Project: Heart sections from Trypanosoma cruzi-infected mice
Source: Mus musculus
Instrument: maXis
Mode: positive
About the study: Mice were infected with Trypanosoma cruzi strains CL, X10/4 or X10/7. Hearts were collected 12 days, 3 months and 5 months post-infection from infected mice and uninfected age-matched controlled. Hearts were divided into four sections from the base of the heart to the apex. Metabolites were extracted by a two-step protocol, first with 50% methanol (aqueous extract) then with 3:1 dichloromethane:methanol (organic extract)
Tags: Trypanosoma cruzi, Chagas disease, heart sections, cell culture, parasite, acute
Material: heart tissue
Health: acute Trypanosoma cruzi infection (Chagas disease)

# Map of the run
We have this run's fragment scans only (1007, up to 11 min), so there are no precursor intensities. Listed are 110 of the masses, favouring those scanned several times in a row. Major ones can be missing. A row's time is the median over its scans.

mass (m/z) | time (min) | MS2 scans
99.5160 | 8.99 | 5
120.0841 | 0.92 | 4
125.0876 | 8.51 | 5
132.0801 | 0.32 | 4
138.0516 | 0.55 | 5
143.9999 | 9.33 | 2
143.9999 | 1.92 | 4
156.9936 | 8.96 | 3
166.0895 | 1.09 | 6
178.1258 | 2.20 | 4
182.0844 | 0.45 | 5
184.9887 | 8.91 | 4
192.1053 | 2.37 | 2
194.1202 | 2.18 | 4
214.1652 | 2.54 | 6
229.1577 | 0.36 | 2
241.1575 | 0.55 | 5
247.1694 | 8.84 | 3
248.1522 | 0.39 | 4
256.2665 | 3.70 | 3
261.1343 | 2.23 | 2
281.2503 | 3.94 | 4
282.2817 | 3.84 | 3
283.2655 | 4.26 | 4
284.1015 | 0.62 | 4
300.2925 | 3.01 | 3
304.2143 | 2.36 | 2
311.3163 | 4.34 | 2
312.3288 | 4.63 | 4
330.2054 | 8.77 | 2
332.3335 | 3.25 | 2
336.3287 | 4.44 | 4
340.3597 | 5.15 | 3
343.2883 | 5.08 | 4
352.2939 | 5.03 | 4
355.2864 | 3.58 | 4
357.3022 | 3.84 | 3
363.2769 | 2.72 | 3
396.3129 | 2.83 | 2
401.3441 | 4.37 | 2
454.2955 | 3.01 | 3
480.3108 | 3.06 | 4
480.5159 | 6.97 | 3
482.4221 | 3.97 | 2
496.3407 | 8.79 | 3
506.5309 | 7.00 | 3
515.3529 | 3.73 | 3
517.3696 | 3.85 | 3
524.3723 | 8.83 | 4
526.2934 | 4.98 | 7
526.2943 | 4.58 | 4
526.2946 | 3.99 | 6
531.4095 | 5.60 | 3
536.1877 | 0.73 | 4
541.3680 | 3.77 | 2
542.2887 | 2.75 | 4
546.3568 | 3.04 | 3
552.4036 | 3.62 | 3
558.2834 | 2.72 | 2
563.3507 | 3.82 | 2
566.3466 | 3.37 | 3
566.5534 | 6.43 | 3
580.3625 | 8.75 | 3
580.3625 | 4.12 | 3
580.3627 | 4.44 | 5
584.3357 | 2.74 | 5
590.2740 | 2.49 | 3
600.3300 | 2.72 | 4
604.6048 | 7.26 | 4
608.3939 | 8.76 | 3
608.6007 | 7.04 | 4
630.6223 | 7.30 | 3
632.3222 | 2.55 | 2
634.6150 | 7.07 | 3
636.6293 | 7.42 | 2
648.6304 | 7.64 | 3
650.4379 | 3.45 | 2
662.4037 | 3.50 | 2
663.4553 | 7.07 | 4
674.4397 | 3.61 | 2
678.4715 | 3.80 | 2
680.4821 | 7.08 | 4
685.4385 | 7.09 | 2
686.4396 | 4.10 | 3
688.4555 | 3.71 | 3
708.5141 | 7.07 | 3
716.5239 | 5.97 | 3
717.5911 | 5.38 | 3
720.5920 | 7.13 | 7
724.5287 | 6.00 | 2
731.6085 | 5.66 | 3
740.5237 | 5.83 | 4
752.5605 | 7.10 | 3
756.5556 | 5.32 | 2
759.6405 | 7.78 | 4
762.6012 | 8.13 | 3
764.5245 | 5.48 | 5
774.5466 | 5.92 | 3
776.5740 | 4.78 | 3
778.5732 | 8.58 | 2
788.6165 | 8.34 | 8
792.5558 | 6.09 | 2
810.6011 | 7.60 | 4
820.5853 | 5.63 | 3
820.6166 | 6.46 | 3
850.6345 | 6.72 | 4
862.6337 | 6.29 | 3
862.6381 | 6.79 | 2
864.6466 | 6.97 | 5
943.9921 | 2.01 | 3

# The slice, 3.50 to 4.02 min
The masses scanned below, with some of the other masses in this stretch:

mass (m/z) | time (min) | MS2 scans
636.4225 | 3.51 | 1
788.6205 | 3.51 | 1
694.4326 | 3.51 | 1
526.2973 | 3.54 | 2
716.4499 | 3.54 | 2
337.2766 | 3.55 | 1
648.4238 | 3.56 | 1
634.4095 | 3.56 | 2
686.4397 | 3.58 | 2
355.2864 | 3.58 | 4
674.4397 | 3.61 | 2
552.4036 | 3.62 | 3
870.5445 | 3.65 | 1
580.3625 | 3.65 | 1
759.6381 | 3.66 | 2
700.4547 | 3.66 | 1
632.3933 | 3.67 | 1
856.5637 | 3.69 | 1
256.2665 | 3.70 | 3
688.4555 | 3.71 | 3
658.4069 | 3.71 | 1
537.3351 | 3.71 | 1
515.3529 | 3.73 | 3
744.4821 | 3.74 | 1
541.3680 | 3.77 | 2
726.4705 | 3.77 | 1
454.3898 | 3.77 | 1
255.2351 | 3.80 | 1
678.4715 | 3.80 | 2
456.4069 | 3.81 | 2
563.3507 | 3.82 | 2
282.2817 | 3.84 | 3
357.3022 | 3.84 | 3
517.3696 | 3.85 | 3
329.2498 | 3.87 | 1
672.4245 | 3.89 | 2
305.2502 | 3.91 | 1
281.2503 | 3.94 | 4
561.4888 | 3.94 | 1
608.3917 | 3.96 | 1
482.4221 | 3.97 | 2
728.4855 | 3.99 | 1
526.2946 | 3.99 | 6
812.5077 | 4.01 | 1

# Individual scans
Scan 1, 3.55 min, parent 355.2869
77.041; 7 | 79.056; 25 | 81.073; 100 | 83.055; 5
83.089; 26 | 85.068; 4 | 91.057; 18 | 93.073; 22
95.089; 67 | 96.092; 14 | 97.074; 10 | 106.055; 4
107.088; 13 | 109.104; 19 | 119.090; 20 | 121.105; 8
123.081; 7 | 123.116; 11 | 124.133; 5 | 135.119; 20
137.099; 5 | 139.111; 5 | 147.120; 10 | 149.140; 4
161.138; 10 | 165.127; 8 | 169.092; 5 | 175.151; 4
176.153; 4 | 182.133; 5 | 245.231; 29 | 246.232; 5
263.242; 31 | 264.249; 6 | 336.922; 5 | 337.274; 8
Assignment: Ion formula C21H39O4+; adduct and structure open. Much of the strong signal is not assigned to this ion.

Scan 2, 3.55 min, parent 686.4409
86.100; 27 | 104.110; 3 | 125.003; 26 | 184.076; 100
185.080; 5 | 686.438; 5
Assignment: Ion formula probably C36H65NO9P+. (p = 0.63) Class: Glycerophospholipids.

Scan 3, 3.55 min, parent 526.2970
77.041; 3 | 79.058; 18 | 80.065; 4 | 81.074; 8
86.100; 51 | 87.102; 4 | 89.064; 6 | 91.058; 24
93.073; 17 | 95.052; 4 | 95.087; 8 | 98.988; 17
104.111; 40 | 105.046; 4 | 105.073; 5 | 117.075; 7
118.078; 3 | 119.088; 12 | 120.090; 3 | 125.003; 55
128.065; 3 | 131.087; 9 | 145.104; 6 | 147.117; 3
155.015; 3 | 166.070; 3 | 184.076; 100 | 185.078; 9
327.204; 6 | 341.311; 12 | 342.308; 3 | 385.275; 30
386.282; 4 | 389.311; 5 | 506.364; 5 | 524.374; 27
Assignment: Precursor loses C2H8NO4P to 385.275. By mass alone: 95.087 C7H11+. No confident formula. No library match.

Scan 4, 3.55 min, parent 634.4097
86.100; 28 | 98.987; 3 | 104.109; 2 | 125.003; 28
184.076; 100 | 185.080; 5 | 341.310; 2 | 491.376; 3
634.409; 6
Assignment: A weak lead: PC 24:2;O, C32H60NO9P, [M+H]+. (p = 0.97)

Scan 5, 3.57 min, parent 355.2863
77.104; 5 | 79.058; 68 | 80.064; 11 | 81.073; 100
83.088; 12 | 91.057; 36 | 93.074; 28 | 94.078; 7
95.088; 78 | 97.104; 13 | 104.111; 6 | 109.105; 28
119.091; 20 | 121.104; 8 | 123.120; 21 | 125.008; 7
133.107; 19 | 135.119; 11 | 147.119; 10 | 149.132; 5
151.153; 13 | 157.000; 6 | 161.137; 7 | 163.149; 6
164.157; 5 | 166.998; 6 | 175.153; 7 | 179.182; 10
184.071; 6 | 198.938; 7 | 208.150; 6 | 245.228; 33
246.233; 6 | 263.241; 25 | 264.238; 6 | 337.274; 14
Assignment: Ion formula C21H39O4+; adduct and structure open. Much of the strong signal is not assigned to this ion.

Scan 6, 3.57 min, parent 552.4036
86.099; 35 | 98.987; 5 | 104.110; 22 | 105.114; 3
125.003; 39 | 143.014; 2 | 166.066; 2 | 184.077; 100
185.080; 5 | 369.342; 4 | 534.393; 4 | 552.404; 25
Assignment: Likely formula C28H58NO7P ([M+H]+, ion C28H59NO7P+). (p = 0.96) Class: Glycerophospholipids.

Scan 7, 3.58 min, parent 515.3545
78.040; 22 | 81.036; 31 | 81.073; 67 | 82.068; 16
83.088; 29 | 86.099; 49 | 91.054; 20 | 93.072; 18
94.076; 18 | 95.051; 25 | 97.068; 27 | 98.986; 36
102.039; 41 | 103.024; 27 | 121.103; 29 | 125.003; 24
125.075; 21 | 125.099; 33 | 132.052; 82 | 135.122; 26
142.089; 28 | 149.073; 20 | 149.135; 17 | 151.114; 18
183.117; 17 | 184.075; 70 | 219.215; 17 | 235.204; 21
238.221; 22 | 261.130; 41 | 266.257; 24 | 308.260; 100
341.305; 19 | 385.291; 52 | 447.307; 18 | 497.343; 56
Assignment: Precursor loses H2O to 497.343. By mass alone: 149.135 C11H17+. No confident formula. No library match.

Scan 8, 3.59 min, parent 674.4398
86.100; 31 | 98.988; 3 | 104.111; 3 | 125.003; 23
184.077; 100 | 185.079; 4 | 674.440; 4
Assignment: Ion formula probably C35H65NO9P+. (p = 0.90) Class: Glycerophospholipids.

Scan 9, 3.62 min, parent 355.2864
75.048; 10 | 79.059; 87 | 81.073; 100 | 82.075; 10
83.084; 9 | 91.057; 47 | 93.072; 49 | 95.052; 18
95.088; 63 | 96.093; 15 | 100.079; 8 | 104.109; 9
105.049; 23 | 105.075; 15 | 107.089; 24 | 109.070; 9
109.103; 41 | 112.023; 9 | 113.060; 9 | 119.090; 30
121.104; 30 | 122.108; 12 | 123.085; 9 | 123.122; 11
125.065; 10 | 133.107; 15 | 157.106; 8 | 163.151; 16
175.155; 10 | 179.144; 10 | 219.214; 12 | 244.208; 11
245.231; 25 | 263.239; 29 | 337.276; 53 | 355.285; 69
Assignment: Ion formula probably C21H39O4+. Much of the strong signal is not assigned to this ion.

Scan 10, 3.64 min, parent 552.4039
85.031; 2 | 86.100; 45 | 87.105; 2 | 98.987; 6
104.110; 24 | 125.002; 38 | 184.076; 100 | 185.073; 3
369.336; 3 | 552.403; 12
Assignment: Likely formula C28H58NO7P ([M+H]+, ion C28H59NO7P+). (p = 0.95) Class: Glycerophospholipids.

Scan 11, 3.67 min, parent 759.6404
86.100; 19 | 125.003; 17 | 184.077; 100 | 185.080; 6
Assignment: Likely the lipid SM 38:1;O2 (C43H87N2O6P, [M+H]+). This scan alone may not settle the call. (p = 0.87)

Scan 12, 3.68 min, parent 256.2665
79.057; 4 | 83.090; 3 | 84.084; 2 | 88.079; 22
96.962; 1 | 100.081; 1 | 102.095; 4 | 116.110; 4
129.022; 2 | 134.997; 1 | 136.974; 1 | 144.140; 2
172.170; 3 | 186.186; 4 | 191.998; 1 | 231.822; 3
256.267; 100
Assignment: Ion formula probably C16H34NO+. This scan alone may not settle the call.

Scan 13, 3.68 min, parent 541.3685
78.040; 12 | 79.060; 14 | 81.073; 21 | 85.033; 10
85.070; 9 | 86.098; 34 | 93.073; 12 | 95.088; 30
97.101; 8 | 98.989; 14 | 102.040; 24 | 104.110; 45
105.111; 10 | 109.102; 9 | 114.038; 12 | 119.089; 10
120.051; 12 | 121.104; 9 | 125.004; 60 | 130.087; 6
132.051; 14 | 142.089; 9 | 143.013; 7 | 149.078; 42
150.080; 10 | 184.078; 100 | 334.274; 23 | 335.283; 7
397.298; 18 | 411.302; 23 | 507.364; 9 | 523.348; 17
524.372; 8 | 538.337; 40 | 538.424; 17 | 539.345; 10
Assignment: Likely formula C29H52N2O5S ([M+H]+, ion C29H53N2O5S+). This scan alone may not settle the call. (p = 0.90).
Peak formulas, by exact mass:
334.274: C21H36NO2+
130.087: C6H12NO2+
119.089: C6H15S+
114.038: C5H8NS+
109.102: C8H13+
98.989: C4H3OS+
97.101: C7H13+
86.098: C5H12N+
Chance of each structure for C29H52N2O5S [M+H]+:
CCCCCC=CCC=CCCCCCCCC(=O)SCCNC(=O)CCNC(=O)C(O)C(C)(C)CO (in silico) 0.16
not listed 0.84

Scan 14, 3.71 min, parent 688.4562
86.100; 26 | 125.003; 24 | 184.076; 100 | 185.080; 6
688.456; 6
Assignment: Ion formula probably C36H67NO9P+. (p = 0.88) Class: Glycerophospholipids.

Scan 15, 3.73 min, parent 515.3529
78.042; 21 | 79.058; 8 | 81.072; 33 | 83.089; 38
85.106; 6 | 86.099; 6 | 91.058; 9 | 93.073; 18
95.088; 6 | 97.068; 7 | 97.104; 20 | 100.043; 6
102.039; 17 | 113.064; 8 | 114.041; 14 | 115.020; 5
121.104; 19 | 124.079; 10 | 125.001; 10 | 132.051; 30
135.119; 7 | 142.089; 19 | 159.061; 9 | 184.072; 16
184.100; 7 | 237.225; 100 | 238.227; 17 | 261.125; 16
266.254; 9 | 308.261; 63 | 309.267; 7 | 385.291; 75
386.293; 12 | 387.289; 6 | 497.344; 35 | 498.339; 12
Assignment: Ion formula probably C27H51N2O5S+. (p = 0.56).
Peak formulas, by exact mass:
497.344: C27H49N2O4S+ loss of H2O
308.261: C19H34NO2+
115.020: C5H7OS+
102.039: C4H8NS+
91.058: C4H11S+
81.072: C6H9+

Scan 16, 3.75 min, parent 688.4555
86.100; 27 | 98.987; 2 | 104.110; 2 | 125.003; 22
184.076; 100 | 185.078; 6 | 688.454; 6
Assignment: Ion formula probably C36H67NO9P+. (p = 0.88) Class: Glycerophospholipids.

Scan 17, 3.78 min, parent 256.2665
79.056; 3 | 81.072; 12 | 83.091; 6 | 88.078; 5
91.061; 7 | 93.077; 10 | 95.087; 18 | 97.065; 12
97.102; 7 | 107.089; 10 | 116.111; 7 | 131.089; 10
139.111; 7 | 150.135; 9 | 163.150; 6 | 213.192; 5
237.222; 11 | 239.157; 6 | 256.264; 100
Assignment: Ion formula probably C16H34NO+. This scan alone may not settle the call.

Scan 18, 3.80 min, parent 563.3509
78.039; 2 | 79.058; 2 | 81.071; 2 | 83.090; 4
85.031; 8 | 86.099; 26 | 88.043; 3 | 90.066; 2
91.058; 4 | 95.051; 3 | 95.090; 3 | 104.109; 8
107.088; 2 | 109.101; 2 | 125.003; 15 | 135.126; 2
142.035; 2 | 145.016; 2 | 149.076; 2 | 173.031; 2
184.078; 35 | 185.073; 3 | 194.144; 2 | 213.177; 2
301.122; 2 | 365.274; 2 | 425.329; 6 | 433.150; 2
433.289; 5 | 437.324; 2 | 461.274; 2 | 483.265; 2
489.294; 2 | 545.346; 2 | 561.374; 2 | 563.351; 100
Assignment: Comes out with scan 13, and together they fit one molecule, C29H52N2O5S, as [M+H]+ there and [M+Na]+ here. Going by this scan only: By mass alone: 104.109 C5H14NO+, 81.071 C6H9+. No confident formula. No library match.

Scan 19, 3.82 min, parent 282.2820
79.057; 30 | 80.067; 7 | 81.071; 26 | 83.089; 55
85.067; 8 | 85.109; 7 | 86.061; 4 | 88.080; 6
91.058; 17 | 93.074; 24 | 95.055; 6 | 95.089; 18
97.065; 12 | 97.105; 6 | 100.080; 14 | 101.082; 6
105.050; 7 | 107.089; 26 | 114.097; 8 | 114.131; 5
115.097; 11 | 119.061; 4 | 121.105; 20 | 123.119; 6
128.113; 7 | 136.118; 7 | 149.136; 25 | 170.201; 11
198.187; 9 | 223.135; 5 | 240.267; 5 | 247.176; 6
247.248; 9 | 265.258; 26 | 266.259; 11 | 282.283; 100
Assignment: Ion formula probably C18H36NO+. Much of the strong signal is not assigned to this ion.

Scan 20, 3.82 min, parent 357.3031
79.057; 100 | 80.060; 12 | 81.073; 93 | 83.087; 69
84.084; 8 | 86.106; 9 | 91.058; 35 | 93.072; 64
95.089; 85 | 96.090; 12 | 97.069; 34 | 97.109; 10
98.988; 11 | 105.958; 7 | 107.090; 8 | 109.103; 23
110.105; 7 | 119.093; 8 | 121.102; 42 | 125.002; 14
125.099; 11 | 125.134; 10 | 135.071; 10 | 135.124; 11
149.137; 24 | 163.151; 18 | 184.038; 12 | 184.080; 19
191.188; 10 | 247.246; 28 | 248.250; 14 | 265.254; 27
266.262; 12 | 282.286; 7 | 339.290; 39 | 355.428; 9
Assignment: Ion formula C21H41O4+; adduct and structure open. This scan alone may not settle the call. Much of the strong signal is not assigned to this ion.

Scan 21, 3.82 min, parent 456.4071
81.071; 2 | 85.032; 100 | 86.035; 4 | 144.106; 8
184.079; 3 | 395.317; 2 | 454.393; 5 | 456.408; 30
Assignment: Ion formula C27H54NO4+; adduct and structure open. This scan alone may not settle the call. Much of the strong signal is not assigned to this ion.

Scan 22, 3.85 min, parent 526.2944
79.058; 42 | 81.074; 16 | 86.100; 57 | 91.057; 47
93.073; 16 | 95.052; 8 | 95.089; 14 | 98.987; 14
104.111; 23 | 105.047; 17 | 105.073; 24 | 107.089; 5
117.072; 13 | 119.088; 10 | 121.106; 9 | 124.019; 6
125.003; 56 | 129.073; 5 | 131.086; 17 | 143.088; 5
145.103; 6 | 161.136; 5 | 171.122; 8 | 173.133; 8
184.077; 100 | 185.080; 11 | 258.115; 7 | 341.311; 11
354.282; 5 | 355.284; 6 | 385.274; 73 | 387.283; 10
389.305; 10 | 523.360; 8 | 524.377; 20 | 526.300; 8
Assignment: Ion formula probably C27H45NO7P+. (p = 0.52).
Peak formulas, by exact mass:
389.305: C25H41O3+
385.274: C25H37O3+
355.284: C21H39O4+
354.282: C24H36NO+
258.115: C15H16NO3+
173.133: C13H17+
145.103: C11H13+
131.086: C10H11+

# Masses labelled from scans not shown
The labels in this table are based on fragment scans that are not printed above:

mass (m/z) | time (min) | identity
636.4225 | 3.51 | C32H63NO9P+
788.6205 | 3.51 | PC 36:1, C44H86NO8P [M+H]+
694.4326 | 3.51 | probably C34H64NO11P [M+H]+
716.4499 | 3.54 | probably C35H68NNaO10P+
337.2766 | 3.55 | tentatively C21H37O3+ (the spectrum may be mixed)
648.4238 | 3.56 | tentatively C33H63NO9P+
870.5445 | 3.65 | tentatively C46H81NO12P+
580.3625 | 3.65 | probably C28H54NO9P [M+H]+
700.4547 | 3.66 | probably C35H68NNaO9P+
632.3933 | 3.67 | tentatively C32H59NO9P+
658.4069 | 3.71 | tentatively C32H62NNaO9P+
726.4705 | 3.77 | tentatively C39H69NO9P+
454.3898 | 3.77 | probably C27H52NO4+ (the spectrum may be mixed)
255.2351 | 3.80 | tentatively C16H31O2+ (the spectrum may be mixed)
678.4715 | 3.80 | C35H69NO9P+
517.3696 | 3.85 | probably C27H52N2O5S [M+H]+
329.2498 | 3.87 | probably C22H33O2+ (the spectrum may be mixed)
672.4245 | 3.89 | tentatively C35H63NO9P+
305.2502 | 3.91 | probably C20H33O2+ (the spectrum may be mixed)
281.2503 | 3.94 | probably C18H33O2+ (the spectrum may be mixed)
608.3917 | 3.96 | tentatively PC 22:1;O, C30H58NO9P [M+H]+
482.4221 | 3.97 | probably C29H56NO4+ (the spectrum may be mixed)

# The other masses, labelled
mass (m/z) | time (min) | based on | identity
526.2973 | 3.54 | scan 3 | no label
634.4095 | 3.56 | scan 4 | tentatively PC 24:2;O, C32H60NO9P [M+H]+
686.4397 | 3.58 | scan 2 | tentatively C36H65NO9P+
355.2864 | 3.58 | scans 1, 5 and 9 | probably C21H39O4+ (the spectrum may be mixed)
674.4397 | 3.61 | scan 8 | tentatively C35H65NO9P+
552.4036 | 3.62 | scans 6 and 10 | probably C28H58NO7P [M+H]+
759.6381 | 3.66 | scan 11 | likely SM 38:1;O2, C43H87N2O6P [M+H]+
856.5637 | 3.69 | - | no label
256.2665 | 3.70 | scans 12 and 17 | tentatively C16H34NO+
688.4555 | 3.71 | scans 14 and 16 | tentatively C36H67NO9P+
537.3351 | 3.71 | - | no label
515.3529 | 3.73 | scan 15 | tentatively C27H51N2O5S+
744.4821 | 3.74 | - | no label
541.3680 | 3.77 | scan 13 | probably C29H52N2O5S [M+H]+
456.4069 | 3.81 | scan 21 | probably C27H54NO4+ (the spectrum may be mixed)
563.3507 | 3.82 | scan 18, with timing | probably [M+Na]+ of the molecule that gives 541.3680 (C29H52N2O5S)
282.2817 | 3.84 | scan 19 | tentatively C18H36NO+ (the spectrum may be mixed)
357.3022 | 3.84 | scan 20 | probably C21H41O4+ (the spectrum may be mixed)
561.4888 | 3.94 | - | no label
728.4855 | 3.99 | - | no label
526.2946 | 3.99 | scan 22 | tentatively C27H45NO7P+
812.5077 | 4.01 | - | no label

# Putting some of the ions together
- At 3.77 min, 2 masses probably come from one molecule, C29H52N2O5S: 541.3680 [M+H]+ and 563.3507 [M+Na]+.